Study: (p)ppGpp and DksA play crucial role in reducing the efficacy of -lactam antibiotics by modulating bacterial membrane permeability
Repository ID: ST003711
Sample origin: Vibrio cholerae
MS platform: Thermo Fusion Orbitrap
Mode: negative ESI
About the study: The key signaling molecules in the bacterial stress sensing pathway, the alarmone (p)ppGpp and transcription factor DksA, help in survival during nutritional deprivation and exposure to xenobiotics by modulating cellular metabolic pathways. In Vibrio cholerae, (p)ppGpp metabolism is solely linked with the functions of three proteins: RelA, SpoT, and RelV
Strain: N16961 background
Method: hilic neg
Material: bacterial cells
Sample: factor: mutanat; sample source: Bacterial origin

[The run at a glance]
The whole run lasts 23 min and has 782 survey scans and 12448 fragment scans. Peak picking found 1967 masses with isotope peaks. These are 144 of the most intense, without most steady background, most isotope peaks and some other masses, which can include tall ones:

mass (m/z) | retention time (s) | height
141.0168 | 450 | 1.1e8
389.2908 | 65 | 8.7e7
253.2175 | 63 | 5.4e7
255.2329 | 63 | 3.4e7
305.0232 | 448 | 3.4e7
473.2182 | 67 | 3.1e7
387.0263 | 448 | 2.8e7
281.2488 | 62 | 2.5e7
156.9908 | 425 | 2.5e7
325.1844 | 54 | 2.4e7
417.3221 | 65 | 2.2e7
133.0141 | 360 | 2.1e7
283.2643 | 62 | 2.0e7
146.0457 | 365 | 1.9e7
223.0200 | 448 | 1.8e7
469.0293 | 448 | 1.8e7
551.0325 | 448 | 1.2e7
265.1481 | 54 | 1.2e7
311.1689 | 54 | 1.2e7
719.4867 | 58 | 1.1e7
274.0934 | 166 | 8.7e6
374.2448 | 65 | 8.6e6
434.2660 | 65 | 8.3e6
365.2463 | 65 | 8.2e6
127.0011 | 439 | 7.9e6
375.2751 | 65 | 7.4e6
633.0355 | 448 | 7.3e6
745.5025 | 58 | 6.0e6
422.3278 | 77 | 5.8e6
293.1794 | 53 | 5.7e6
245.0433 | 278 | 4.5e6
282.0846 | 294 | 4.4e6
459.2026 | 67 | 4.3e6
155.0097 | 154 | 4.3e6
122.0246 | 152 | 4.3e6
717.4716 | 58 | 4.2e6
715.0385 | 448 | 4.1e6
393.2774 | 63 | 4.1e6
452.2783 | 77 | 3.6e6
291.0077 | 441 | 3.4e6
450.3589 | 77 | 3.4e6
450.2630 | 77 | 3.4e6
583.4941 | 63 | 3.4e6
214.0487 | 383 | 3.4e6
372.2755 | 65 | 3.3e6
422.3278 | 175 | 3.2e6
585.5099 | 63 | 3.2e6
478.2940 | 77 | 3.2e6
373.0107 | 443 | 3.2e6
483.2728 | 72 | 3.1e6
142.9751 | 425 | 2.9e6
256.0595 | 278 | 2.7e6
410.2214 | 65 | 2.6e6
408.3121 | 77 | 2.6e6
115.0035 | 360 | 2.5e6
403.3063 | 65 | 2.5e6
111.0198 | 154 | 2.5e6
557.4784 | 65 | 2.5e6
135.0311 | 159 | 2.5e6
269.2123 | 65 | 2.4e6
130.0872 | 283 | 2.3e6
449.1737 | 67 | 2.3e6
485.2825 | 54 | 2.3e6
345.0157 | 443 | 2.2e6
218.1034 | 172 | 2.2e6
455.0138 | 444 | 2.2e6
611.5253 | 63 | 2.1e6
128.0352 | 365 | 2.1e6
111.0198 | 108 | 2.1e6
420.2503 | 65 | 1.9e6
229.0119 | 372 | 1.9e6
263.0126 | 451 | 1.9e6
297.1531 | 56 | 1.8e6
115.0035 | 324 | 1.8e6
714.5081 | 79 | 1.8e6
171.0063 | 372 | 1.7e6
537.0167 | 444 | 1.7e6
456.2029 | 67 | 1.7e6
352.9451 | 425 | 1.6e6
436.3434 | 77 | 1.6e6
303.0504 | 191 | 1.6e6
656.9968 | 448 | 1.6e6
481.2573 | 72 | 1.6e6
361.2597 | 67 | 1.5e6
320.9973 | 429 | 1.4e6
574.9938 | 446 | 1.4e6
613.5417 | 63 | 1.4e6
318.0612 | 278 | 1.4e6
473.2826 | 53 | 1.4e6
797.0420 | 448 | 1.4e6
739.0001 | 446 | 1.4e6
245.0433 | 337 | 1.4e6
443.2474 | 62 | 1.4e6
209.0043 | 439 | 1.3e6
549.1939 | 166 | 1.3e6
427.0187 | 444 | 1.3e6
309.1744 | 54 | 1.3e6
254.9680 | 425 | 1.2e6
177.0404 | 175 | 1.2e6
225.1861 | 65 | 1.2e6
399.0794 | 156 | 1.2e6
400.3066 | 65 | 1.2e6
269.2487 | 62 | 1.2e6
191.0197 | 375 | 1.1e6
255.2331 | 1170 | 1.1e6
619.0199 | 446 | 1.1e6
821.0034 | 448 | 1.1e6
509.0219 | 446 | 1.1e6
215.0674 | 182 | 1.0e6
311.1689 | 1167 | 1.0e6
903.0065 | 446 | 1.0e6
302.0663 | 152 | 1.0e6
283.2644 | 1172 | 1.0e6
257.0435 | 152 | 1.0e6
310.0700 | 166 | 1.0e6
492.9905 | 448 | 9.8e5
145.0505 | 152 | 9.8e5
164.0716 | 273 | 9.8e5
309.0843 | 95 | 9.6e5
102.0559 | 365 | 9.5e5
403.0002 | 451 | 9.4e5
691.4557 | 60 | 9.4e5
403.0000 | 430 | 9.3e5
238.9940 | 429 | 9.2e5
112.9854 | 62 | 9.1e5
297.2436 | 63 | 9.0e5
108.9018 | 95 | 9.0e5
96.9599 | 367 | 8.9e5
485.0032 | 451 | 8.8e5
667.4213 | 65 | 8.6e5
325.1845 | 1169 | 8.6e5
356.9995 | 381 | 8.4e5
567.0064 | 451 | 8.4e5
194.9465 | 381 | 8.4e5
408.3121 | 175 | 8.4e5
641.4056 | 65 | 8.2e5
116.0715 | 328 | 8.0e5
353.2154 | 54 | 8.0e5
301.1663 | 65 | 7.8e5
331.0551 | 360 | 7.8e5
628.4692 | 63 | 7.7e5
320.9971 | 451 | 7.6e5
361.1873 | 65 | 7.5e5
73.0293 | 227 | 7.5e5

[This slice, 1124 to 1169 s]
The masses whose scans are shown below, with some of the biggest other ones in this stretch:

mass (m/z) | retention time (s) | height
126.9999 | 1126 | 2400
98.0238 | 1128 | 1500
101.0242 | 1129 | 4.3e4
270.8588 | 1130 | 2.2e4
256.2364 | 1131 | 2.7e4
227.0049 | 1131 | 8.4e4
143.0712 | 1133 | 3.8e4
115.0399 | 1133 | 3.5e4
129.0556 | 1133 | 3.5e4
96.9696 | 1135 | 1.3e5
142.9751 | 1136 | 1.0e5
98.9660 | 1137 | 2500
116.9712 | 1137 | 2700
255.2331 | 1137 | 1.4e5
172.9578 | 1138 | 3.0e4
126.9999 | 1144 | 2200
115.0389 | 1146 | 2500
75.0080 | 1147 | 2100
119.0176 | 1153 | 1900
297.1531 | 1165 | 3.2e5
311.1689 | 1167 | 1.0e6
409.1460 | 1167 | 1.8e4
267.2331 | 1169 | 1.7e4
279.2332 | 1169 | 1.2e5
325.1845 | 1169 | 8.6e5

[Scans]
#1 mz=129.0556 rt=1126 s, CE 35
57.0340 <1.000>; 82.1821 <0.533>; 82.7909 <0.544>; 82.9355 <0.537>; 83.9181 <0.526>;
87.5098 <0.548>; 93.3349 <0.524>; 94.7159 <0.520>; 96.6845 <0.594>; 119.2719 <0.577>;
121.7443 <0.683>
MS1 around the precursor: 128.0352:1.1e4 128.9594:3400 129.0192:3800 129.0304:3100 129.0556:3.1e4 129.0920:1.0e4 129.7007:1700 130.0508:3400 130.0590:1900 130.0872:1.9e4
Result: The ion is C6H9O3-. Some main peaks are unassigned, so the spectrum may be mixed.

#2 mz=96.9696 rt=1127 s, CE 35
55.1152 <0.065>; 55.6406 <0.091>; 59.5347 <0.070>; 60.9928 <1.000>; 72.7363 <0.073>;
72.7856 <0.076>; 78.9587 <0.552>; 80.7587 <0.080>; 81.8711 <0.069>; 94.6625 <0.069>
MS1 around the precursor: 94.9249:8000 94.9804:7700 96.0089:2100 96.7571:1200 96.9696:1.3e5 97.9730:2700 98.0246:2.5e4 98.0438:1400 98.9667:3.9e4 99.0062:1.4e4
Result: Neutral losses: H2O to 78.9587, HCl to 60.9928. Best ion formula, uncertain: CH2ClO3-. This scan alone may not settle the call.

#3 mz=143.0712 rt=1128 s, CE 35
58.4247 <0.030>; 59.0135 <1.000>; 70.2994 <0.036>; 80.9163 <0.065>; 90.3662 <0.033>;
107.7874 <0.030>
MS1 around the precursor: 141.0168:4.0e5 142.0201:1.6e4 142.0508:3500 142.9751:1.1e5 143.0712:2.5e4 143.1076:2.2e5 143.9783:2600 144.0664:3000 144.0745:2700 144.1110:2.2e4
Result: Ion C7H11O3-, likely [M-H]- of C7H12O3; structure open. The spectrum may be mixed.

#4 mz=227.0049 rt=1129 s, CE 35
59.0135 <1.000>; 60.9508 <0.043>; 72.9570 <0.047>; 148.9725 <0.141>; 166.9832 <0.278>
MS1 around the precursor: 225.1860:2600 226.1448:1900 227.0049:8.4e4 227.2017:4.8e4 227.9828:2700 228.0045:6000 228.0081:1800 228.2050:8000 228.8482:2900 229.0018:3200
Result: Neutral losses: C2H4O2 to 166.9832. Candidate ion formulas, none certain: C6H11O5S2-, score 0.18. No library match.

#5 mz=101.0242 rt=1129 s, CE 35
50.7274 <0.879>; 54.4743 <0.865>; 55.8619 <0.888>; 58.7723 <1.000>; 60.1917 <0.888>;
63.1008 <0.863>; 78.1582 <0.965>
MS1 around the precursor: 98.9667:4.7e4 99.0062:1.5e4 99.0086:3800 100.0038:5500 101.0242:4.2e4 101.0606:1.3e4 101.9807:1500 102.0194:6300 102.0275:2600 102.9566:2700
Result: The ion is C4H5O3-. This scan alone may not settle the call. Some main peaks are unassigned, so the spectrum may be mixed.

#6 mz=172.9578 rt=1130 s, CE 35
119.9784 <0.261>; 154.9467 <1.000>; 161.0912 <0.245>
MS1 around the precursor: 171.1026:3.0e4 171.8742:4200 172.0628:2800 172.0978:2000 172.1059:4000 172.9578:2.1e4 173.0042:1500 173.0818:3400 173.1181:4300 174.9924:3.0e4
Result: Reads as inorganic or metal-containing ion. This scan alone may not settle the call.

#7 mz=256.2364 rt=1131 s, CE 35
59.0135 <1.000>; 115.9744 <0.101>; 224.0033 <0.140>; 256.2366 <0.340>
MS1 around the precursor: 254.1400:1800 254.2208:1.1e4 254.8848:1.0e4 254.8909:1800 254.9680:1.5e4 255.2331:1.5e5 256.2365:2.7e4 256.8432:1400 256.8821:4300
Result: Ion C16H31O2-, likely [M-H]- of C16H32O2; structure open. What was isolated is the M+1 isotope of that ion.

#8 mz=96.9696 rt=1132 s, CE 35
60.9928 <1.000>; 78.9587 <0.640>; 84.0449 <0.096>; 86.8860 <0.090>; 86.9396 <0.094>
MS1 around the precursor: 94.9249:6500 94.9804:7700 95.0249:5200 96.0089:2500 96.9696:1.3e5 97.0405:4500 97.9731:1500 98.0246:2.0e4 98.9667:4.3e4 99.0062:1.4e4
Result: Neutral losses: H2O to 78.9587, HCl to 60.9928. The ion is CH2ClO3-. This scan alone may not settle the call.

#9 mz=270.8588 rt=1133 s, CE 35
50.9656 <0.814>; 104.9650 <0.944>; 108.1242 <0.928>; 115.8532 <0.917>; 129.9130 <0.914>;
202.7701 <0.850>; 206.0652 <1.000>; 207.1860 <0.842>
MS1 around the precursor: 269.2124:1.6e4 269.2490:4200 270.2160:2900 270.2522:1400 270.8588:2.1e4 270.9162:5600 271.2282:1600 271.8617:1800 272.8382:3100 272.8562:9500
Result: Reads as inorganic or metal-containing ion.

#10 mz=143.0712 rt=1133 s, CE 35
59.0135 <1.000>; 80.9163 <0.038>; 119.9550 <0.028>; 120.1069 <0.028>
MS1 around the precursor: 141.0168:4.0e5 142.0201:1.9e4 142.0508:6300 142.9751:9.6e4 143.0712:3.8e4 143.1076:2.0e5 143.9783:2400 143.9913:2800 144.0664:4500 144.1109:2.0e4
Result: Ion C7H11O3-, likely [M-H]- of C7H12O3; structure open. The spectrum may be mixed.

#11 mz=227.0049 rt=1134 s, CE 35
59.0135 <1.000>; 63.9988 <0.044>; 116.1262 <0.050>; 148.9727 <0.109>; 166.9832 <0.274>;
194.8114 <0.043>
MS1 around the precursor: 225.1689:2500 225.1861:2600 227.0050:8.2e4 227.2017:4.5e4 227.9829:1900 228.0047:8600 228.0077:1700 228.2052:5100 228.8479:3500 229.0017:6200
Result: Neutral losses: C2H4O2 to 166.9832. Candidate ion formulas, none certain: C6H11O5S2-, score 0.64; C8H8N2O2PS-, score 0.10. The first would be C6H12O5S2 as [M-H]-. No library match.

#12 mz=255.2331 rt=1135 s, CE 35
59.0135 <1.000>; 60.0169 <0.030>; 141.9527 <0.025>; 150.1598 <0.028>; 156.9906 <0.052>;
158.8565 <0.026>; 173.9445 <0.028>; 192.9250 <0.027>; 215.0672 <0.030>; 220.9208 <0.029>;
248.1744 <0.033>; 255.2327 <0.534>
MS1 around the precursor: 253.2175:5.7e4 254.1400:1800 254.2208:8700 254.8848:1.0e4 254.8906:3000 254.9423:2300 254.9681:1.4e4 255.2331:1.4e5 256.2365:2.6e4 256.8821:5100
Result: The ion is C16H31O2-. This scan alone may not settle the call.
Structure candidates for C16H32O2 [M-H]-, most likely first: Tetradecyl acetate, CCCCCCCCCCCCCCOC(C)=O: 0.22; tetradecan-2-yl acetate, CCCCCCCCCCCCC(C)OC(C)=O: 0.04; tetradecan-6-yl acetate, CCCCCCCCC(CCCCC)OC(C)=O: 0.03; tetradecan-7-yl acetate, CCCCCCCC(CCCCCC)OC(C)=O: 0.03; something else: 0.68

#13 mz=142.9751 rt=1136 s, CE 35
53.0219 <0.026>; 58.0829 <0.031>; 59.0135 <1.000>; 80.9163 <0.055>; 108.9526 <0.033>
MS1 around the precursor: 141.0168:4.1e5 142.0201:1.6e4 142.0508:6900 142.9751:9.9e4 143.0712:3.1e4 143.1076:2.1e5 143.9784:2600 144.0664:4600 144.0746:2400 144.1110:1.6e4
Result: Best ion formula, uncertain: C2H4ClO5-. This ion alone may not settle the call. The spectrum may be mixed.

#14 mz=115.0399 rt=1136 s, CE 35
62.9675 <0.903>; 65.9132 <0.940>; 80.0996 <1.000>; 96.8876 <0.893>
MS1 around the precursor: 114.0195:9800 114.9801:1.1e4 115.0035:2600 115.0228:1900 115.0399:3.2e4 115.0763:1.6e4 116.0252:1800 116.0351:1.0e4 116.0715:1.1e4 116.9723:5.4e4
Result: Best ion formula, uncertain: C5H7O3-. This scan alone may not settle the call. Some main peaks are unassigned, so the spectrum may be mixed. The spectrum may be mixed.

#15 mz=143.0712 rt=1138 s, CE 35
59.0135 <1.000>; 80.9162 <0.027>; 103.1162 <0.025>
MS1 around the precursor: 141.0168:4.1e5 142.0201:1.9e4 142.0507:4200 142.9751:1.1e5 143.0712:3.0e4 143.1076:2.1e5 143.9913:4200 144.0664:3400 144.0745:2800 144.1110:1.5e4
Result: Ion C7H11O3-, likely [M-H]- of C7H12O3; structure open. The spectrum may be mixed.

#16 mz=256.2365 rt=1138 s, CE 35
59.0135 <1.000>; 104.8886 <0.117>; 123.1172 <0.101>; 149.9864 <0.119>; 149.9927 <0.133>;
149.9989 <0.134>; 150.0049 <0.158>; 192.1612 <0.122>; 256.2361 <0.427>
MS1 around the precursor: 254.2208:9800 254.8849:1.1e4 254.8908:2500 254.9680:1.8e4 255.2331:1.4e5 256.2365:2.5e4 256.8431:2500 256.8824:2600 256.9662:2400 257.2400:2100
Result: Ion C16H31O2-, likely [M-H]- of C16H32O2; structure open. What was isolated is the M+1 isotope of that ion.

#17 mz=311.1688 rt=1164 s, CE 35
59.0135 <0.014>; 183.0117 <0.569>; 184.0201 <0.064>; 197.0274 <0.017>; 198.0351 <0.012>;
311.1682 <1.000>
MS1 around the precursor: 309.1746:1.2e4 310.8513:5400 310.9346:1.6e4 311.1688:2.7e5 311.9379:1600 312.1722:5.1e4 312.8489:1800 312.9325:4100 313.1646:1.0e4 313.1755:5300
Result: Ion C17H27O3S-, likely [M-H]- of C17H28O3S; structure open. Class: Benzene and substituted derivatives.
Structure candidates for C17H28O3S [M-H]-, most likely first: 4-undecan-3-ylbenzenesulfonic acid, CCCCCCCCC(CC)c1ccc(S(=O)(=O)O)cc1: 0.13; 4-undecan-6-ylbenzenesulfonic acid, CCCCCC(CCCCC)c1ccc(S(=O)(=O)O)cc1: 0.11; C11-LAS, CCCCCCC(CCCC)c1ccc(S(=O)(=O)O)cc1: 0.07; 4-undecan-2-ylbenzenesulfonic acid, CCCCCCCCCC(C)c1ccc(S(=O)(=O)O)cc1: 0.07; something else: 0.62

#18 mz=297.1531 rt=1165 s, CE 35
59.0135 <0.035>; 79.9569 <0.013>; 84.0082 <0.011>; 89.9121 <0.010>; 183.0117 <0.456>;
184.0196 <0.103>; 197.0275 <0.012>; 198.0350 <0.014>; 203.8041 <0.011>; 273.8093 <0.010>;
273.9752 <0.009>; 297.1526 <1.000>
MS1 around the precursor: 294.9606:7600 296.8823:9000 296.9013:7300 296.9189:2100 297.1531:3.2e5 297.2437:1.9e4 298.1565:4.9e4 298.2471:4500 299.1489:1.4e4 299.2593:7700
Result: Ion C16H25O3S-, likely [M-H]- of C16H26O3S; structure open. Class: Benzene and substituted derivatives.
Structure candidates for C16H26O3S [M-H]-, most likely first: 4-decan-3-ylbenzenesulfonic acid, CCCCCCCC(CC)c1ccc(S(=O)(=O)O)cc1: 0.09; 4-decan-2-ylbenzenesulfonic acid, CCCCCCCCC(C)c1ccc(S(=O)(=O)O)cc1: 0.07; 4-decylbenzenesulfonic acid, CCCCCCCCCCc1ccc(S(=O)(=O)O)cc1: 0.05; 4-decan-5-ylbenzenesulfonic acid, CCCCCC(CCCC)c1ccc(S(=O)(=O)O)cc1: 0.04; C10-LAS, CCCCCCC(CCC)c1ccc(S(=O)(=O)O)cc1: 0.04; something else: 0.71

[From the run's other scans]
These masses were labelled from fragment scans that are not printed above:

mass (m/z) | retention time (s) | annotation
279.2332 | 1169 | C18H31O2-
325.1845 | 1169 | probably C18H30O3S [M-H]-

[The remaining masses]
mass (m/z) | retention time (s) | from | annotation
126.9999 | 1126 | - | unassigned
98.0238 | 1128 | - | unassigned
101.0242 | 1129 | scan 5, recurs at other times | probably C4H5O3- (the spectrum may be mixed) (perhaps background, or a peak's tail)
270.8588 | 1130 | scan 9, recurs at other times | probably an inorganic or metal-containing ion (perhaps background, or a peak's tail)
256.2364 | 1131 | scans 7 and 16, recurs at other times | perhaps an isotope peak of C16H31O2- (perhaps background, or a peak's tail)
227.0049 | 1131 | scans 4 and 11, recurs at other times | unassigned (perhaps background, or a peak's tail)
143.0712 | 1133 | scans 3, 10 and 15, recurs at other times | probably C7H12O3 [M-H]- (the spectrum may be mixed) (perhaps background, or a peak's tail)
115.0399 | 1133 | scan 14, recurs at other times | tentatively C5H7O3- (the spectrum may be mixed) (perhaps background, or a peak's tail)
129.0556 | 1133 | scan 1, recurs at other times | probably C6H9O3- (the spectrum may be mixed) (perhaps background, or a peak's tail)
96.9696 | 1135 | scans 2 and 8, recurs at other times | tentatively CH2ClO3- (perhaps background, or a peak's tail)
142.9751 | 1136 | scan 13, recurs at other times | tentatively C2H4ClO5- (the spectrum may be mixed) (perhaps background, or a peak's tail)
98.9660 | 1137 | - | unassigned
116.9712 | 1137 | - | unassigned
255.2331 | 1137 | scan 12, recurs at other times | probably C16H31O2- (perhaps background, or a peak's tail)
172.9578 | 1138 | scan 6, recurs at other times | probably an inorganic or metal-containing ion (perhaps background, or a peak's tail)
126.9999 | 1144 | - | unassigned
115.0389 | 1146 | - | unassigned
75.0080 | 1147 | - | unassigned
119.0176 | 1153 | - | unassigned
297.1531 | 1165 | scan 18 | probably C16H26O3S [M-H]-
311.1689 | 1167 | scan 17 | probably C17H28O3S [M-H]-
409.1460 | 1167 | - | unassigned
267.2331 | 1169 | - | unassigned